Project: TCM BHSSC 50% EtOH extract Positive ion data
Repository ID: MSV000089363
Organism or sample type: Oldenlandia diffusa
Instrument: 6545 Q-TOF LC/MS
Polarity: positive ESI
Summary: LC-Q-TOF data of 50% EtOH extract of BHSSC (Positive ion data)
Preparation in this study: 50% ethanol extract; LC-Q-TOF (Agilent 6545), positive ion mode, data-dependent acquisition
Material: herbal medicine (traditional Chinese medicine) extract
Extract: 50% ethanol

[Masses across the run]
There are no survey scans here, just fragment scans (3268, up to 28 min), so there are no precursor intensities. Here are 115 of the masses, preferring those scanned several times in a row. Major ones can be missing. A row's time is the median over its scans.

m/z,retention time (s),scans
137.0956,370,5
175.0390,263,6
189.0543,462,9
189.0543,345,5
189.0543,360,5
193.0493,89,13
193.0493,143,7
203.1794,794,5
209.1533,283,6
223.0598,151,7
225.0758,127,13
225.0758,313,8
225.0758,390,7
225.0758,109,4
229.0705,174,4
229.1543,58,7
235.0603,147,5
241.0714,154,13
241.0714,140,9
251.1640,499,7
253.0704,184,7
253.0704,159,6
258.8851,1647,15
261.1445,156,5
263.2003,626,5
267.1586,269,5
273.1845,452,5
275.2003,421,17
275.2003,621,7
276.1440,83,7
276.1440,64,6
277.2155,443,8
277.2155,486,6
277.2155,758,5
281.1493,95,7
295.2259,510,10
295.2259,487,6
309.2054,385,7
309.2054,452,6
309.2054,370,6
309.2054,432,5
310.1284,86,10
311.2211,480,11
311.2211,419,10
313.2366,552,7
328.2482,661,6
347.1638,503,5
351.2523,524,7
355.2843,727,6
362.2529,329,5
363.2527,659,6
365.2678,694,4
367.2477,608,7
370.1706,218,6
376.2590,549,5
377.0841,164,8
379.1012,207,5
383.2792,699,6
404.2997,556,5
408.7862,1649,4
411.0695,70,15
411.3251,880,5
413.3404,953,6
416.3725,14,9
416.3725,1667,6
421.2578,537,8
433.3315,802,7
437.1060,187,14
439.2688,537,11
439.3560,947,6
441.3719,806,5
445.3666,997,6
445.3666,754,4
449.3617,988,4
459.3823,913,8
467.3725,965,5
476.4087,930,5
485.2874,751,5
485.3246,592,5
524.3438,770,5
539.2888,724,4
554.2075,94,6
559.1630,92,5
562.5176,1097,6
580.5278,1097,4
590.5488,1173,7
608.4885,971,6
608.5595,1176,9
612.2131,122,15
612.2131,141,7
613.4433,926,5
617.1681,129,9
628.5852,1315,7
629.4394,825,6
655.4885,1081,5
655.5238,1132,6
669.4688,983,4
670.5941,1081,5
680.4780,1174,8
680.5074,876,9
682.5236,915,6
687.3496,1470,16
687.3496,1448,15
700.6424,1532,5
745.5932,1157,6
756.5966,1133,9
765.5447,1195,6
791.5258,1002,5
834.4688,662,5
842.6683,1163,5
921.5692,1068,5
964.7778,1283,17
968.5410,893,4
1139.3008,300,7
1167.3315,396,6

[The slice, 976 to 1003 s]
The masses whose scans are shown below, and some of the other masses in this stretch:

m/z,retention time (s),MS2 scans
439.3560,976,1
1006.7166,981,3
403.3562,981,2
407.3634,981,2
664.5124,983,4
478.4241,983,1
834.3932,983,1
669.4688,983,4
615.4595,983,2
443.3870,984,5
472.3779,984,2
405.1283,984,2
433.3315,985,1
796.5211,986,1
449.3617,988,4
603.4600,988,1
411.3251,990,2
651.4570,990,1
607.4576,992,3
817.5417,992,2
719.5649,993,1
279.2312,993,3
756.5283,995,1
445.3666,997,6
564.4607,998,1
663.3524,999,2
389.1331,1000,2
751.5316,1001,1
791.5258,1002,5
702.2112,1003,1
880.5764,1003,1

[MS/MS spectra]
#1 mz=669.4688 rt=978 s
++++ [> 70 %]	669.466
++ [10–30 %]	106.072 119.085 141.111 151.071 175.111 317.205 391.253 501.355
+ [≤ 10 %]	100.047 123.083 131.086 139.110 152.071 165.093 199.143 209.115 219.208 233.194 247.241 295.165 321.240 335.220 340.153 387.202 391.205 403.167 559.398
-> By mass alone: 119.085 C9H11+.

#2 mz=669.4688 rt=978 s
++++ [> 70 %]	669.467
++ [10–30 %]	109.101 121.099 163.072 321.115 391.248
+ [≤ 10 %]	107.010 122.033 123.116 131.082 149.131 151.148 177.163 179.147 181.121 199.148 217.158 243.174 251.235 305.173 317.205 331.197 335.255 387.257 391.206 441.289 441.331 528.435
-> By mass alone: 151.148 C11H19+, 149.131 C11H17+, 123.116 C9H15+, 109.101 C8H13+.

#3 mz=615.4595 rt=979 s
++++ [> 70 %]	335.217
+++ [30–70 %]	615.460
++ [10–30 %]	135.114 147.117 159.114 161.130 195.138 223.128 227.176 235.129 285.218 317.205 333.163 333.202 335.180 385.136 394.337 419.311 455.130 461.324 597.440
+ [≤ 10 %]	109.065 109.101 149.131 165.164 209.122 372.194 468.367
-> By mass alone: 149.131 C11H17+, 147.117 C11H15+, 109.101 C8H13+.

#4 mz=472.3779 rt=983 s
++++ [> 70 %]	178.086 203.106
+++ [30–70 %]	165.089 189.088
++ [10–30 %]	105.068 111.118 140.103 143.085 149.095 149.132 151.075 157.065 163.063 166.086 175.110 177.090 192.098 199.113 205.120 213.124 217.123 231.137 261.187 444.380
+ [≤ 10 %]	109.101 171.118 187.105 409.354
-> Best ion formula, uncertain: C30H50NO3+.
Peaks: 105.068 C8H9+ | 109.101 C8H13+ | 143.085 C11H11+ | 149.095 C10H13O+ | 149.132 C11H17+ | 151.075 C9H11O2+ | 165.089 C10H13O2+ | 166.086 C9H12NO2+ | 175.110 C12H15O+ | 177.090 C11H13O2+ | 178.086 C10H12NO2+ | 203.106 C13H15O2+ | 231.137 C15H19O2+ | 444.380 C29H50NO2+

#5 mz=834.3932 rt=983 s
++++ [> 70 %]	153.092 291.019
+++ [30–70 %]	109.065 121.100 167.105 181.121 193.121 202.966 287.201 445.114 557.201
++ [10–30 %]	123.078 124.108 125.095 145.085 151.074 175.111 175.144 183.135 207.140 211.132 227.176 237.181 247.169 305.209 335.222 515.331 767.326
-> Best ion formula, uncertain: C41H66Cl2NO12+.
Peaks: 109.065 C7H9O+ | 125.095 C8H13O+ | 145.085 C7H13O3+ | 167.105 C10H15O2+ | 175.111 C12H15O+ | 181.121 C11H17O2+ | 193.121 C12H17O2+ | 211.132 C12H19O3+ | 305.209 C19H29O3+ | 335.222 C23H29NO+• | 515.331 C25H52ClO8+ | 557.201 C26H36ClNO10+• | 767.326 C40H57Cl2O10+

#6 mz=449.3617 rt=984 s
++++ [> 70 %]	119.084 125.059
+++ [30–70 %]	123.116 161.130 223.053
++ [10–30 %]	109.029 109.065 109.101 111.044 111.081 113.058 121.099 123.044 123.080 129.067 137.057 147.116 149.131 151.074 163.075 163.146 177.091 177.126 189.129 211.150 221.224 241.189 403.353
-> The ion is C28H49O4+.

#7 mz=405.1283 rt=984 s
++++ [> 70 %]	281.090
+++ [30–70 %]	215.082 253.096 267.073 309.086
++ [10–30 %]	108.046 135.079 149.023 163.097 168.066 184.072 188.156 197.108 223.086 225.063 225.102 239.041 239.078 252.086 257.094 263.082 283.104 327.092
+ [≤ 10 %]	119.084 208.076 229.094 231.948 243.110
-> Best ion formula, uncertain: C19H21N2O8+.
Peaks: 135.079 C9H11O+ | 149.023 C8H5O3+ | 223.086 C14H11N2O+ | 225.102 C14H13N2O+ | 239.041 C10H9NO6+• | 239.078 C11H13NO5+• | 252.086 C12H14NO5+ | 253.096 C15H13N2O2+ | 267.073 C12H13NO6+• | 281.090 C16H13N2O3+ | 283.104 C13H17NO6+• | 309.086 C17H13N2O4+ | 327.092 C14H17NO8+•

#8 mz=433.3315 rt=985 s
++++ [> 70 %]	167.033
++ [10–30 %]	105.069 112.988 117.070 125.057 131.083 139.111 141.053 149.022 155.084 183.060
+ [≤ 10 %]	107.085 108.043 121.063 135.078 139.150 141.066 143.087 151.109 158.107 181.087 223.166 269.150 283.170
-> Best ion formula, uncertain: C27H45O4+. The call may need more than this one scan.
Peaks: 105.069 C8H9+ | 117.070 C9H9+ | 121.063 C8H9O+ | 139.111 C9H15O+ | 141.053 C7H9O3+ | 155.084 C12H11+ | 167.033 C8H7O4+

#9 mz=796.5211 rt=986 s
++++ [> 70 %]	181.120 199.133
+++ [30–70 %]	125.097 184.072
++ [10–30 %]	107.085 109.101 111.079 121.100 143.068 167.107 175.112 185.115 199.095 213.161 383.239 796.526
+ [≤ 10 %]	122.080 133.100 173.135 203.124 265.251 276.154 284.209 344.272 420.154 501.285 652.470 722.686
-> By mass alone: 122.080 C4H12NO3+, 109.101 C8H13+, 107.085 C8H11+.

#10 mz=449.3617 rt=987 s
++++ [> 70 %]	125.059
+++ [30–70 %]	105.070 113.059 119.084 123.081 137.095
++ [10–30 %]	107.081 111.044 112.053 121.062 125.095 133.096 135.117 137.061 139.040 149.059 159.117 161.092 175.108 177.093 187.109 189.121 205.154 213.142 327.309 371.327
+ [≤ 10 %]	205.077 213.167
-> The ion is C28H49O4+.
Peaks: 105.070 C8H9+ | 111.044 C6H7O2+ | 113.059 C6H9O2+ | 119.084 C9H11+ | 125.059 C7H9O2+ | 125.095 C8H13O+ | 135.117 C10H15+ | 137.095 C9H13O+ | 149.059 C9H9O2+
Ranked candidates for C28H48O4 [M+H]+: 23% Typhasterol, CC(C)C(C)C(O)C(O)C(C)C1CCC2C3CC(=O)C4CC(O)CCC4(C)C3CCC12C | 4% secosterol, CC(C)C(C)CCC(C)C1CCC(C2CC3OC34CC(O)CCC4(C)C2=O)C1(C)CCO | 73% not listed

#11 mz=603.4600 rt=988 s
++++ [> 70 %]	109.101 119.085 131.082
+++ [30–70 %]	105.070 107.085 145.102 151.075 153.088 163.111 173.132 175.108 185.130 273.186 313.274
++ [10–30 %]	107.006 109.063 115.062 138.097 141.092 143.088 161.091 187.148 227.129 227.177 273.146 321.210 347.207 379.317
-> Ion C37H63O6+, likely [M+H]+ of C37H62O6; structure open.

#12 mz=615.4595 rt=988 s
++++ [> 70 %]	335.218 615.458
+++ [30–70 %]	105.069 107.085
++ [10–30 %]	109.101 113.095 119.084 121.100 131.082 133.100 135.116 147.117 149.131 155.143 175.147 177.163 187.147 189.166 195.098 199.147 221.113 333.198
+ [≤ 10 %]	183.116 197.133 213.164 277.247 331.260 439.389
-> By mass alone: 155.143 C10H19O+, 149.131 C11H17+, 135.116 C10H15+, 113.095 C7H13O+, 109.101 C8H13+, 107.085 C8H11+, 105.069 C8H9+.

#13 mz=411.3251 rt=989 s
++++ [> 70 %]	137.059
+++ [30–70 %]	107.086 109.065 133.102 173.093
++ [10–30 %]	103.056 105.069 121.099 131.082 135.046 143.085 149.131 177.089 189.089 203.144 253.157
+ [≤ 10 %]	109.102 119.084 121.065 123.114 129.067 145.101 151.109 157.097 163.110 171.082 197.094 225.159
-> Ion C28H43O2+, likely [M+H]+ of C28H42O2; structure open.
Peaks: 105.069 C8H9+ | 109.065 C7H9O+ | 121.065 C8H9O+ | 137.059 C8H9O2+ | 143.085 C11H11+ | 145.101 C11H13+ | 149.131 C11H17+ | 163.110 C11H15O+ | 177.089 C11H13O2+ | 197.094 C14H13O+ | 253.157 C18H21O+
Ranked candidates for C28H42O2 [M+H]+: 13% CC(C)C(C)C=CC(C)C1CCC2C3=C(CCC21C)C1(C)CCC(O)CC1=CC3=O | 4% C=C(CCC(C)C1CCC2C3CCC4=CC(O)=CC(=O)C4(C)C3CCC12C)C(C)C | 83% not listed

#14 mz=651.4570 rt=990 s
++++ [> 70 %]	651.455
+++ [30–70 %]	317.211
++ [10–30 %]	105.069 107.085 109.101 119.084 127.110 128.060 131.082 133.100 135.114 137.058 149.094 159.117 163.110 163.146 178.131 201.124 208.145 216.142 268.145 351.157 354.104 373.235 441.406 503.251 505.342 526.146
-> By mass alone: 109.101 C8H13+, 107.085 C8H11+, 105.069 C8H9+.

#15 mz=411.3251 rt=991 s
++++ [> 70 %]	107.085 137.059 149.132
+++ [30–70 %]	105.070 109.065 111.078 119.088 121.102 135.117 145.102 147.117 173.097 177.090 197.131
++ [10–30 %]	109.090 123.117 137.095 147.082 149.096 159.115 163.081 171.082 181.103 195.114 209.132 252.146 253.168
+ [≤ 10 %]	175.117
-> The ion is C28H43O2+.
Peaks: 105.070 C8H9+ | 107.085 C8H11+ | 109.065 C7H9O+ | 123.117 C9H15+ | 137.059 C8H9O2+ | 137.095 C9H13O+ | 147.117 C11H15+ | 149.096 C10H13O+ | 149.132 C11H17+ | 177.090 C11H13O2+ | 197.131 C15H17+ | 209.132 C16H17+
Ranked candidates for C28H44O3 [M+H-H2O]+: 23% 1alpha,25-dihydroxyvitamin D2, C=C1C(=CC=C2CCCC3(C)C2CCC3C(C)C=CC(C)C(C)(C)O)CC(O)CC1O | 77% not listed

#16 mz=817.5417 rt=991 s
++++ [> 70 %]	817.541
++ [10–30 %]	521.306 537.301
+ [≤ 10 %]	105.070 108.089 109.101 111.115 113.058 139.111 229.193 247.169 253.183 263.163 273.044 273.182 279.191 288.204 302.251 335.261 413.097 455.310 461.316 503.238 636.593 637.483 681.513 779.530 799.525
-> By mass alone: 139.111 C9H15O+, 109.101 C8H13+, 105.070 C8H9+.

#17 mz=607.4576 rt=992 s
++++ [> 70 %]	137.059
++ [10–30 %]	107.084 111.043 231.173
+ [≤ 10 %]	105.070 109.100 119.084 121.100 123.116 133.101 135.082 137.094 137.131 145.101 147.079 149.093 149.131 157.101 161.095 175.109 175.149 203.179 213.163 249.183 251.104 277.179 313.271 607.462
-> Best ion formula, uncertain: C36H63O7+. Another ion of the same compound would help confirm this.
Peaks: 107.084 C8H11+ | 109.100 C8H13+ | 111.043 C6H7O2+ | 123.116 C9H15+ | 137.059 C8H9O2+ | 147.079 C10H11O+ | 149.131 C11H17+ | 157.101 C12H13+ | 161.095 C11H13O+ | 203.179 C15H23+ | 231.173 C16H23O+ | 249.183 C16H25O2+ | 277.179 C17H25O3+

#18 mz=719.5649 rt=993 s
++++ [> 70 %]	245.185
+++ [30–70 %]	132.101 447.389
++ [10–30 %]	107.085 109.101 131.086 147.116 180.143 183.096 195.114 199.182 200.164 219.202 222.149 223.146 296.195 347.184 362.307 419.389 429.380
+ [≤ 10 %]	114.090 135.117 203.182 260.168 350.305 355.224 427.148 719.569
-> By mass alone: 147.116 C11H15+, 135.117 C10H15+, 132.101 C6H14NO2+, 109.101 C8H13+, 107.085 C8H11+.

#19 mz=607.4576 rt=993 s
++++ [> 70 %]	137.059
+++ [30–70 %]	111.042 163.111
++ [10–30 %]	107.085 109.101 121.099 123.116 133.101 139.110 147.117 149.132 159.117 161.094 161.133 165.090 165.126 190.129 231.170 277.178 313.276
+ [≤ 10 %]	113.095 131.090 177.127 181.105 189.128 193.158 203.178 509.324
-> By mass alone: 165.090 C10H13O2+, 163.111 C11H15O+, 149.132 C11H17+, 147.117 C11H15+, 123.116 C9H15+, 109.101 C8H13+, 107.085 C8H11+.

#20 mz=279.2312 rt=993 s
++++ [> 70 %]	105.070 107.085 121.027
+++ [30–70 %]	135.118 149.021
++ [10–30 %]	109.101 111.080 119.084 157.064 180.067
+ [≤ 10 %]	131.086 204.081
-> Ion C18H31O2+, likely [M+H]+ of C18H30O2; structure open.
Peaks: 105.070 C8H9+ | 107.085 C8H11+ | 109.101 C8H13+ | 111.080 C7H11O+

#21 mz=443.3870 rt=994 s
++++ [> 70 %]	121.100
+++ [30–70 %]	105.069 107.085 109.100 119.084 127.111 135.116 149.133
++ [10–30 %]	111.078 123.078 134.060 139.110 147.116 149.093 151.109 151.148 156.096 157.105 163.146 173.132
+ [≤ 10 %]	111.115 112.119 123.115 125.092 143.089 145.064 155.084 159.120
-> The ion is C30H51O2+. Class: Prenol lipids.
Peaks: 105.069 C8H9+ | 107.085 C8H11+ | 109.100 C8H13+ | 119.084 C9H11+ | 127.111 C8H15O+ | 135.116 C10H15+ | 145.064 C10H9O+ | 147.116 C11H15+ | 149.133 C11H17+ | 151.148 C11H19+ | 155.084 C12H11+ | 173.132 C13H17+
Ranked candidates for C30H50O2 [M+H]+: 6% Betulin, C=C(C)C1CCC2(CO)CCC3(C)C(CCC4C5(C)CCC(O)C(C)(C)C5CCC43C)C12 | 4% diepoxysqualene, CC(=CCCC=C(C)CCC=C(C)CCC1OC1(C)C)CCC=C(C)CCC1OC1(C)C | 4% Uvaol, CC1CCC2(CO)CCC3(C)C(=CCC4C5(C)CCC(O)C(C)(C)C5CCC43C)C2C1C | 86% not listed

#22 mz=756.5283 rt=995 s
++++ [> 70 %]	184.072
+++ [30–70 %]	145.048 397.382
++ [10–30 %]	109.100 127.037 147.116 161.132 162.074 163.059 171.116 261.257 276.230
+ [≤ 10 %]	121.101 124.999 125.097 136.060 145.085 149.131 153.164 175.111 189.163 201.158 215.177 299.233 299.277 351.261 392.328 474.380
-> Candidate ion formulas, none certain: C47H70N3O5+ 0.12. By mass alone: 171.116 C13H15+, 161.132 C12H17+, 149.131 C11H17+, 147.116 C11H15+, 145.085 C7H13O3+, 109.100 C8H13+.

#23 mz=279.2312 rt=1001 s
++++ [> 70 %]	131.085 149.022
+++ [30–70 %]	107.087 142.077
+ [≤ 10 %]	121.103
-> Best ion formula, uncertain: C18H31O2+.

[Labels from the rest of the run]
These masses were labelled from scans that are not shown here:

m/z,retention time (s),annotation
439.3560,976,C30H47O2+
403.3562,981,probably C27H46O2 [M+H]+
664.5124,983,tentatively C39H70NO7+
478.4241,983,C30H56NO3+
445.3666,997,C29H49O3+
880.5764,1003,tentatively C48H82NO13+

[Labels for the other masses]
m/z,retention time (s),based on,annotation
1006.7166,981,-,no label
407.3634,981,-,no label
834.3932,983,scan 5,tentatively C41H66Cl2NO12+
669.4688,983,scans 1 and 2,no label
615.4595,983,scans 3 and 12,no label
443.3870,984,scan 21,C30H51O2+
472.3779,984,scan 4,tentatively C30H50NO3+
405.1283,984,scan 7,tentatively C19H21N2O8+
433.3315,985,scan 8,tentatively C27H45O4+
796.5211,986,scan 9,no label
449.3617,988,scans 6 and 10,probably C28H49O4+
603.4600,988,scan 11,probably C37H62O6 [M+H]+
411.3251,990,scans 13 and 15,probably C28H42O2 [M+H]+
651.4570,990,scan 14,no label
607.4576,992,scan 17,tentatively C36H63O7+
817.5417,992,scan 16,no label
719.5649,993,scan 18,no label
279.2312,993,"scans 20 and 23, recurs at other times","probably C18H30O2 [M+H]+ (perhaps background, or a peak's tail)"
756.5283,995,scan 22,no label
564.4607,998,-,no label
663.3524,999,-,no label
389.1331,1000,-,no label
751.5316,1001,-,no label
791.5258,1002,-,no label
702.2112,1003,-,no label